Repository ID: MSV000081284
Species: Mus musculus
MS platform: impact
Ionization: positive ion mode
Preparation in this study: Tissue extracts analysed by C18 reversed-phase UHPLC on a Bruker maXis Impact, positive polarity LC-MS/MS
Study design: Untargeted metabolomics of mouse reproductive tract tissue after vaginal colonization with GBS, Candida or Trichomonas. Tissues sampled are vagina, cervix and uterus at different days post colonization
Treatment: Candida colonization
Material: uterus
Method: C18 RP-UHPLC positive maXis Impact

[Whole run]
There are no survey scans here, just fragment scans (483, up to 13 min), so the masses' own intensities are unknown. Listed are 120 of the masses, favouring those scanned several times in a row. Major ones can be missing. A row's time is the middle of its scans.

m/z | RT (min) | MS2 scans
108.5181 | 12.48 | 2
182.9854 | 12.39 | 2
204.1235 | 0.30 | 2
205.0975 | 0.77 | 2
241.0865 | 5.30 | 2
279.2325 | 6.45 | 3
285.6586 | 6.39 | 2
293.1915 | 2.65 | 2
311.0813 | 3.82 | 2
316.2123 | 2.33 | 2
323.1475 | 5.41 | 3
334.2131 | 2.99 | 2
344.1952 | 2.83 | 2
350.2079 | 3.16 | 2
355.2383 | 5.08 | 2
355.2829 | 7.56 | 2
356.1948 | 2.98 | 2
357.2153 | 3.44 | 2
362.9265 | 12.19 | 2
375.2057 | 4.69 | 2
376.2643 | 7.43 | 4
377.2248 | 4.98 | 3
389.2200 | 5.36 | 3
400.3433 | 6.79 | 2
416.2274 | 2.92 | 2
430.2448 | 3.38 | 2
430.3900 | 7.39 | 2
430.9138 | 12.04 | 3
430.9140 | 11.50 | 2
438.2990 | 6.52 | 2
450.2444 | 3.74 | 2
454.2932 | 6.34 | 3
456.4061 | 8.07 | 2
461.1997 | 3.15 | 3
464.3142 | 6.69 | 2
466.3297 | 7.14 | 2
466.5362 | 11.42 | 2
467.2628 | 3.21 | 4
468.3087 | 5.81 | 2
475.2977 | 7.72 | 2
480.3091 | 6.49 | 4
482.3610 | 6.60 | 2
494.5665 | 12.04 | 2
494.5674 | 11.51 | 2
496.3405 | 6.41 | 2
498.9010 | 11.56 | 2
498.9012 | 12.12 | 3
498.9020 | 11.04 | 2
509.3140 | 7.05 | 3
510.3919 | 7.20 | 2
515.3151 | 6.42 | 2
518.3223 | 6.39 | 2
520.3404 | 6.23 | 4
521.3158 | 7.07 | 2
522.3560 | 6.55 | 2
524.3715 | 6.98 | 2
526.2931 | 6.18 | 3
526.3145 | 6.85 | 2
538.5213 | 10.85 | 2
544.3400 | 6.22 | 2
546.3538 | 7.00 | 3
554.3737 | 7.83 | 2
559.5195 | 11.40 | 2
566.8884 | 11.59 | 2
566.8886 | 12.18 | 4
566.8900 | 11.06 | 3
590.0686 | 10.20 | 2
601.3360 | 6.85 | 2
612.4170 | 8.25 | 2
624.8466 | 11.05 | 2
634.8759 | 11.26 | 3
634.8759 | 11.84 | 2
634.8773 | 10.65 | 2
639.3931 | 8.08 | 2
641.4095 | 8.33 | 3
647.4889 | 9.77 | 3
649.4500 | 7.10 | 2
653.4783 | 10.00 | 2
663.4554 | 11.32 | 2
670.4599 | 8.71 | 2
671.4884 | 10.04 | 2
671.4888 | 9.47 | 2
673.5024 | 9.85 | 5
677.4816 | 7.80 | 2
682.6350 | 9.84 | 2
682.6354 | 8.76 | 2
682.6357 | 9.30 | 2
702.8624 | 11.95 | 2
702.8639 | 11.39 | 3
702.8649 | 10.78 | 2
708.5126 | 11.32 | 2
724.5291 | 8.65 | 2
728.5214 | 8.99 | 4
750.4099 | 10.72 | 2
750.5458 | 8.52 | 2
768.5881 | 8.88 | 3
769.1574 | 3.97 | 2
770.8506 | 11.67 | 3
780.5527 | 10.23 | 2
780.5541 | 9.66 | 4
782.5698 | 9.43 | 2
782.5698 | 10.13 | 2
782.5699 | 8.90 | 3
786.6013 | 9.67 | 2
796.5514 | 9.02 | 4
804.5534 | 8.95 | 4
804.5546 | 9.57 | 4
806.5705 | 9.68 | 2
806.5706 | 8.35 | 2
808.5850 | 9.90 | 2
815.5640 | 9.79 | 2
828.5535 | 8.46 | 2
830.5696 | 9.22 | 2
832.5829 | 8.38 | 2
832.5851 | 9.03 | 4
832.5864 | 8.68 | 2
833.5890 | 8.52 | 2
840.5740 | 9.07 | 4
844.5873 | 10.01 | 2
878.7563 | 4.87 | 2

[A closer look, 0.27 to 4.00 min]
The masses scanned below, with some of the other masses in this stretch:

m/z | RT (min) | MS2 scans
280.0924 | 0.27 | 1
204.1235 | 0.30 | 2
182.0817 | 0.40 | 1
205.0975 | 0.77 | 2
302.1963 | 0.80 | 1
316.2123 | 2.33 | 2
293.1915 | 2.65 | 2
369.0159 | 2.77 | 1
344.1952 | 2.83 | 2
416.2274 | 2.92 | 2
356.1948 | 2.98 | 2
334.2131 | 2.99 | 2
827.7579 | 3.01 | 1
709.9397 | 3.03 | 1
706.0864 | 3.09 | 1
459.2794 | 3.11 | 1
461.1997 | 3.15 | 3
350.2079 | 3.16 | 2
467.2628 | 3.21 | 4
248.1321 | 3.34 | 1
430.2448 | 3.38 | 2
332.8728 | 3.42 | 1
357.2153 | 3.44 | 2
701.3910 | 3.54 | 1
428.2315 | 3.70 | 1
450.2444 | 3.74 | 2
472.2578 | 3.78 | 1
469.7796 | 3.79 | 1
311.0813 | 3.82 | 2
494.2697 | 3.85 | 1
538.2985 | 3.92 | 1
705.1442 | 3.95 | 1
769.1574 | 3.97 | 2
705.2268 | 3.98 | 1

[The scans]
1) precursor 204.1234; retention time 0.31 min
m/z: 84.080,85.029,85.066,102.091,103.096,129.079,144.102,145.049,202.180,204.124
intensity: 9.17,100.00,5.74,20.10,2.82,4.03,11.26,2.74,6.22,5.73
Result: Ion formula C9H18NO4+; adduct and structure open. Confidence 1.00.
Peak assignments:
  84.080 C5H10N+
  85.029 C4H5O2+
  85.066 C5H9O+
  102.091 C5H12NO+
  144.102 C7H14NO2+ loss of C2H4O2
  204.124 C9H18NO4+ (precursor)

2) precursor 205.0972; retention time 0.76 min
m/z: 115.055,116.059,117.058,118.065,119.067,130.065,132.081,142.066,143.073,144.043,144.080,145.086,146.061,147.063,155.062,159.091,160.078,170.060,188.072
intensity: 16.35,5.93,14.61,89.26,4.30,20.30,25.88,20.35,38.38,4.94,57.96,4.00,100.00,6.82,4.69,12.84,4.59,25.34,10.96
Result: [M+H]+, C11H12N2O2, NC(Cc1c[nH]c2ccccc12)C(=O)O, Tryptophan [level 2]. Compound class: Organoheterocyclic compounds > Indoles and derivatives.
Peak assignments:
  115.055 C9H7+ loss of C2H6N2O2
  117.058 C8H7N+•
  118.065 C8H8N+ loss of C3H5NO2
  130.065 C9H8N+ indolylmethyl (quinolinium)
  132.081 C9H10N+ loss of C2H3NO2
  143.073 C10H9N+•
  144.080 C10H10N+ loss of CH3NO2
  146.061 C9H8NO+ loss of C2H5NO
  159.091 C10H11N2+ tryptophan immonium
  170.060 C11H8NO+ loss of H2O + NH3
  188.072 C11H10NO2+ loss of NH3

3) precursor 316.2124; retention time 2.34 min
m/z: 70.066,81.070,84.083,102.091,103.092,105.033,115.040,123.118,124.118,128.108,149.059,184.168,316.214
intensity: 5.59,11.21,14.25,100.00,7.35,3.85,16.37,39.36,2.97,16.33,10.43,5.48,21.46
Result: Ion C16H30NO5+, likely [M+H]+ of C16H29NO5; structure open. Confidence 0.90. Likely class: Fatty Acyls.
Structure candidates for C16H29NO5 [M+H]+, most likely first:
  11% COC(=O)CCC(=O)OCCN1C(C)(C)CC(O)CC1(C)C
  3% CC1(C)CC(OC(=O)CCCC(=O)O)CC(C)(C)N1CCO (in silico)
  3% COC(=O)CCC(=O)OC1CC(C)(C)N(CCO)C(C)(C)C1 (in silico)
  83% other
Peak assignments:
  70.066 C4H8N+
  81.070 C6H9+
  102.091 C5H12NO+
  115.040 C5H7O3+
  123.118 C9H15+
  128.108 C7H14NO+
  316.214 C16H30NO5+ (precursor)

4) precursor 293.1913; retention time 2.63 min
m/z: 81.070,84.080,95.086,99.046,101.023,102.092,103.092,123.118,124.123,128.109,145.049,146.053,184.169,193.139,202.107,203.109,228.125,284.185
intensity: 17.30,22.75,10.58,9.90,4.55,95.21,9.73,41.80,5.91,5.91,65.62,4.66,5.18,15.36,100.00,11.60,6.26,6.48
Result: Fragments with one fitting formula: 102.092 C5H12NO+, 95.086 C7H11+, 81.070 C6H9+. No formula scored well. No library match.

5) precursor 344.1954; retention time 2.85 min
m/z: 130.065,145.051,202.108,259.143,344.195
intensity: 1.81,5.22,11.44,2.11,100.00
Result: Best ion formula, uncertain: C17H27N3NaO3+. This ion alone may not settle the call. Confidence 0.74.
Peak assignments:
  130.065 C9H8N+
  145.051 C7H8NNaO+•
  202.108 C10H15N2NaO+•
  259.143 C13H20N2NaO2+ loss of C4H7NO
  344.195 C17H27N3NaO3+ (precursor)

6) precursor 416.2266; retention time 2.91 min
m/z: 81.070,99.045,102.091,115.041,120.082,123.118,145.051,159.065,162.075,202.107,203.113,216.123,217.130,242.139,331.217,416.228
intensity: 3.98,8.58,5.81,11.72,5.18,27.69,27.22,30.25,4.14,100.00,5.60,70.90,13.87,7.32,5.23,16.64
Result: Ion C20H34NO8+, likely [M+H]+ of C20H33NO8; structure open. Confidence 0.97.
Structure candidates for C20H33NO8 [M+H]+, most likely first:
  17% COC(=O)CCC(=O)OCCN1C(C)(C)CC(OC(=O)CCC(=O)O)CC1(C)C (in silico)
  83% other
Peak assignments:
  99.045 C5H7O2+
  102.091 C5H12NO+
  123.118 C9H15+
  159.065 C7H11O4+
  202.107 C9H16NO4+
  216.123 C10H18NO4+
  242.139 C12H20NO4+
  416.228 C20H34NO8+ (precursor)

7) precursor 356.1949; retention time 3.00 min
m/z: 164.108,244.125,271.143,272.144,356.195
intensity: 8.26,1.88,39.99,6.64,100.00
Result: Ion C18H27N3NaO3+, likely [M+Na]+ of C18H27N3O3; structure open. This ion alone may not settle the call. Confidence 0.85.
Peak assignments:
  164.108 C10H14NO+
  271.143 C14H20N2NaO2+ loss of C4H7NO
  356.195 C18H27N3NaO3+ (precursor)

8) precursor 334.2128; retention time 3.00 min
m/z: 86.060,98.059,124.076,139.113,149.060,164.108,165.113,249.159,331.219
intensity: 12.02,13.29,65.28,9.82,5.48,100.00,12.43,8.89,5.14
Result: Comes out with scan 7, and the two masses fit one molecule, C18H27N3O3, as [M+Na]+ there and [M+H]+ here. The ion is then C18H28N3O3+.
Structure candidates for C18H27N3O3 [M+H]+, most likely first:
  7% O=C1CCCN1C=CCC(CCN1CCCC1=O)N1CCCC1=O (in silico)
  3% O=C1CCCN1C1CC(N2CCCC2=O)CC(N2CCCC2=O)C1 (in silico)
  90% other
Peak assignments:
  86.060 C4H8NO+
  98.059 C5H8NO+
  124.076 C7H10NO+
  139.113 C9H15O+
  149.060 C9H9O2+
  164.108 C10H14NO+
  249.159 C14H21N2O2+ loss of C4H7NO

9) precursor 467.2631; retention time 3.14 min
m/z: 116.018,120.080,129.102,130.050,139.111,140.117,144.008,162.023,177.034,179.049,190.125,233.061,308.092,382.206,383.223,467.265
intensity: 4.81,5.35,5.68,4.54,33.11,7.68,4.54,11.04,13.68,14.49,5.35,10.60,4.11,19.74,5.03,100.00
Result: Ion C24H36N4NaO4+, likely [M+Na]+ of C24H36N4O4; structure open. This scan alone may not settle the call. Confidence 0.72.
Structure candidates for C24H36N4O4 [M+Na]+, most likely first:
  10% CC(C)NC(=O)N1CCC(CC(=O)O)C(CCN2CC3CC(C2)c2cccc(=O)n2C3)C1
  4% CCCNC(=O)N(C)CC1Oc2ncc(C3=CCCC3)cc2C(=O)N(C(C)CO)CC1C
  86% other
Peak assignments:
  129.102 C6H13N2O+
  130.050 C5H8NO3+
  139.111 C9H15O+
  179.049 C13H7O+
  233.061 C16H9O2+
  467.265 C24H36N4NaO4+ (precursor)

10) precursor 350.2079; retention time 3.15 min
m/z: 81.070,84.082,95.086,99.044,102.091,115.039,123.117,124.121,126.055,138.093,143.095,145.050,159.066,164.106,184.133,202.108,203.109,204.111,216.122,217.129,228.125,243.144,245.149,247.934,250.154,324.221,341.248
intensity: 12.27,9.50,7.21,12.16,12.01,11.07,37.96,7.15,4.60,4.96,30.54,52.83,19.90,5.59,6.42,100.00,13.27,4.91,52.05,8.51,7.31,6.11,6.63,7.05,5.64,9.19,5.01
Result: Ion C18H28N3O4+, likely [M+H]+ of C18H27N3O4; structure open. This scan alone may not settle the call. Confidence 0.75.
Structure candidates for C18H27N3O4 [M+H]+, most likely first:
  6% Leu-Ala-Phe, CC(C)CC(N)C(=O)NC(C)C(=O)NC(Cc1ccccc1)C(=O)O
  6% Phe-Ala-Ile, CCC(C)C(NC(=O)C(C)NC(=O)C(N)Cc1ccccc1)C(=O)O
  4% Phe-Ile-Ala, CCC(C)C(NC(=O)C(N)Cc1ccccc1)C(=O)NC(C)C(=O)O
  4% Ala-Phe-Leu, CC(C)CC(NC(=O)C(Cc1ccccc1)NC(=O)C(C)N)C(=O)O
  4% Phe-Leu-Ala, CC(C)CC(NC(=O)C(N)Cc1ccccc1)C(=O)NC(C)C(=O)O
  76% other
Peak assignments:
  81.070 C6H9+
  84.082 C5H10N+
  95.086 C7H11+
  99.044 C5H7O2+
  102.091 C5H12NO+
  115.039 C5H7O3+
  123.117 C9H15+
  126.055 C6H8NO2+
  138.093 C8H12NO+
  145.050 C6H9O4+
  159.066 C7H11O4+
  164.106 C10H14NO+
  184.133 C10H18NO2+
  202.108 C9H16NO4+
  245.149 C11H21N2O4+
  250.154 C13H20N3O2+

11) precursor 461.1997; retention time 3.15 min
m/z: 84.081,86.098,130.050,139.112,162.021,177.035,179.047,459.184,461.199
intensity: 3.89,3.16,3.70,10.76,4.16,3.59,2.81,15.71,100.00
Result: Fragments with one fitting formula: 139.112 C9H15O+, 130.050 C5H8NO3+, 84.081 C5H10N+. No formula scored well. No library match.

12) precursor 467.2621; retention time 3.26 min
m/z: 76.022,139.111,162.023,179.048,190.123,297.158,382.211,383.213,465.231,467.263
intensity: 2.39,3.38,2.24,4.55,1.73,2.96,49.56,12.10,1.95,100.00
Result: Best ion formula, uncertain: C24H36N4NaO4+. Confidence 0.56.
Structure candidates for C24H36N4O4 [M+Na]+, most likely first:
  7% CCCNC(=O)N(C)CC1Oc2ncc(C3=CCCC3)cc2C(=O)N(C(C)CO)CC1C
  4% CC(C)NC(=O)N1CCC(CC(=O)O)C(CCN2CC3CC(C2)c2cccc(=O)n2C3)C1
  89% other
Peak assignments:
  139.111 C9H15O+
  179.048 C11H8NaO+
  382.211 C20H29N3NaO3+ loss of C4H7NO
  467.263 C24H36N4NaO4+ (precursor)

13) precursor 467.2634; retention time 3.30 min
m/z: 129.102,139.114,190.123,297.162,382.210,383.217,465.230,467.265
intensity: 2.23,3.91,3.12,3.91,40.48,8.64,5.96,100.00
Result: Best ion formula, uncertain: C24H36N4NaO4+. Confidence 0.53.
Structure candidates for C24H36N4O4 [M+Na]+, most likely first:
  11% CCCNC(=O)N(C)CC1Oc2ncc(C3=CCCC3)cc2C(=O)N(C(C)CO)CC1C
  6% CC(C)NC(=O)N(C)CC1Oc2ccc(NC(=O)C3CC3)cc2C(=O)N(C(C)C)CC1C (in silico)
  4% CC(C)NC(=O)N1CCC(CC(=O)O)C(CCN2CC3CC(C2)c2cccc(=O)n2C3)C1
  79% other
Peak assignments:
  129.102 C6H13N2O+
  190.123 C12H16NO+
  382.210 C20H29N3NaO3+ loss of C4H7NO
  383.217 C20H30N3NaO3+•
  467.265 C24H36N4NaO4+ (precursor)

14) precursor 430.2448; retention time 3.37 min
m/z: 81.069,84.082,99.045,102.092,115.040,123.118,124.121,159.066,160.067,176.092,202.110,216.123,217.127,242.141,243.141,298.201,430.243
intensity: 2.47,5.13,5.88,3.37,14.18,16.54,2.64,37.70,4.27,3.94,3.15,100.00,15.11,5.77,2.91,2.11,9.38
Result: [M+H]+ of C21H35NO8, probably COC(=O)CCC(=O)OCCN1C(C)(C)CC(OC(=O)CCC(=O)OC)CC1(C)C. Confidence 0.78. Likely class: Carboxylic acids and derivatives.
Structure candidates for C21H35NO8 [M+H]+, most likely first:
  78% COC(=O)CCC(=O)OCCN1C(C)(C)CC(OC(=O)CCC(=O)OC)CC1(C)C
  22% other
Peak assignments:
  115.040 C5H7O3+
  123.118 C9H15+
  159.066 C7H11O4+
  216.123 C10H18NO4+
  430.243 C21H36NO8+ (precursor)

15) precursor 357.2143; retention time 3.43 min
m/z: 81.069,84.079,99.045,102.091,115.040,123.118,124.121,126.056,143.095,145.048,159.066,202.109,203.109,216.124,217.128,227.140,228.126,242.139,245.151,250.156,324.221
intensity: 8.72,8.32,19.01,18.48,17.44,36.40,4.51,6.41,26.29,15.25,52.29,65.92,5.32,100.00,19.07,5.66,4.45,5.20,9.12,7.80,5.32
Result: Probably not a sample metabolite as such: magnesium adduct ion, MgC17H34N2O2Cl+. Confidence 0.51.

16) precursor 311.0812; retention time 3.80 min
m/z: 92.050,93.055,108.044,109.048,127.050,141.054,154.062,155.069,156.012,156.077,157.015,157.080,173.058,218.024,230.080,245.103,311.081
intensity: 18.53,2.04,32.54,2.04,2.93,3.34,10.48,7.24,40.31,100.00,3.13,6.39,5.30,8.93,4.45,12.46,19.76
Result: Ion formula C12H15N4O4S+; adduct and structure open. Confidence 1.00. Likely class: Benzene and substituted derivatives.
Peak assignments:
  92.050 C6H6N+
  108.044 C6H6NO+
  154.062 C6H8N3O2+
  156.012 C6H6NO2S+
  156.077 C6H10N3O2+
  218.024 C6H8N3O4S+ loss of C6H7N
  245.103 C12H13N4O2+ loss of H2O2S
  311.081 C12H15N4O4S+ (precursor)

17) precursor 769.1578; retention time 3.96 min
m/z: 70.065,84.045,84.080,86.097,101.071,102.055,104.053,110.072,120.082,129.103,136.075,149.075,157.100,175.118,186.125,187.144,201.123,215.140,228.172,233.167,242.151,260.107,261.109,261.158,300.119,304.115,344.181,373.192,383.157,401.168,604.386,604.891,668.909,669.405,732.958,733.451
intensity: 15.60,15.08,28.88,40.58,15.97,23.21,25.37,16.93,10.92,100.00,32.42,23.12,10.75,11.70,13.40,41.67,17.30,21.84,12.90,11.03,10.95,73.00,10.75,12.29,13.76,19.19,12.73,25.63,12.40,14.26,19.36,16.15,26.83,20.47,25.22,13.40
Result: Fragments with one fitting formula: 129.103 C6H13N2O+, 102.055 C4H8NO2+, 101.071 C4H9N2O+, 86.097 C5H12N+, 84.080 C5H10N+, 84.045 C4H6NO+, 70.065 C4H8N+. No formula scored well. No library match.

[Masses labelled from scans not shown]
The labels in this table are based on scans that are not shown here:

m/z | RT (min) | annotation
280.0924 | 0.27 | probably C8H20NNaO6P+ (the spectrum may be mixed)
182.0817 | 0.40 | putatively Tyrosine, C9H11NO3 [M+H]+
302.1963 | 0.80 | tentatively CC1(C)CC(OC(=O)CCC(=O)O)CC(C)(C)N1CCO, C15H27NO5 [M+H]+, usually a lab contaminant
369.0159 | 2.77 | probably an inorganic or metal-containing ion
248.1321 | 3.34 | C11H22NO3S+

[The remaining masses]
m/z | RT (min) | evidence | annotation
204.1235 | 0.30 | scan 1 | C9H18NO4+
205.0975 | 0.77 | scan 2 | putatively Tryptophan, C11H12N2O2 [M+H]+
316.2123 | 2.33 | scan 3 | probably C16H29NO5 [M+H]+
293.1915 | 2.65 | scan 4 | unassigned
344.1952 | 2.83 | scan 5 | tentatively C17H27N3NaO3+
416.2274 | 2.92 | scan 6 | probably C20H33NO8 [M+H]+
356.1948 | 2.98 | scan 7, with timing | probably [M+Na]+ of the molecule that gives 334.2131 (C18H27N3O3)
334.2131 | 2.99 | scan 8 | probably C18H27N3O3 [M+H]+
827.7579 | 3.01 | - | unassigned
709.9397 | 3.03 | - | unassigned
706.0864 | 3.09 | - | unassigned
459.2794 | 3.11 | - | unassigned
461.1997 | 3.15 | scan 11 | unassigned
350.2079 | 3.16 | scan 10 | probably C18H27N3O4 [M+H]+
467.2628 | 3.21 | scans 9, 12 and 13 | probably C24H36N4O4 [M+Na]+
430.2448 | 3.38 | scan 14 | likely COC(=O)CCC(=O)OCCN1C(C)(C)CC(OC(=O)CCC(=O)OC)CC1(C)C, C21H35NO8 [M+H]+, usually a lab contaminant
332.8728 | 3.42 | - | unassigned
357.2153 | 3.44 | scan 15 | probably a magnesium adduct ion
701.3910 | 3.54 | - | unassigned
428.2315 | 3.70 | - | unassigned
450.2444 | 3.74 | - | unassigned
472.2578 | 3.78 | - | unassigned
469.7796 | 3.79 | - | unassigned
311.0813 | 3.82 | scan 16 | C12H15N4O4S+
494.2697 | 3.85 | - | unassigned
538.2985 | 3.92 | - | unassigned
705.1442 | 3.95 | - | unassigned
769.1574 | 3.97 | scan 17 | unassigned
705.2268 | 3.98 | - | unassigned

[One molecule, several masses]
- At 2.99 min, 2 masses probably come from one molecule, C18H27N3O3: 334.2131 [M+H]+ and 356.1948 [M+Na]+.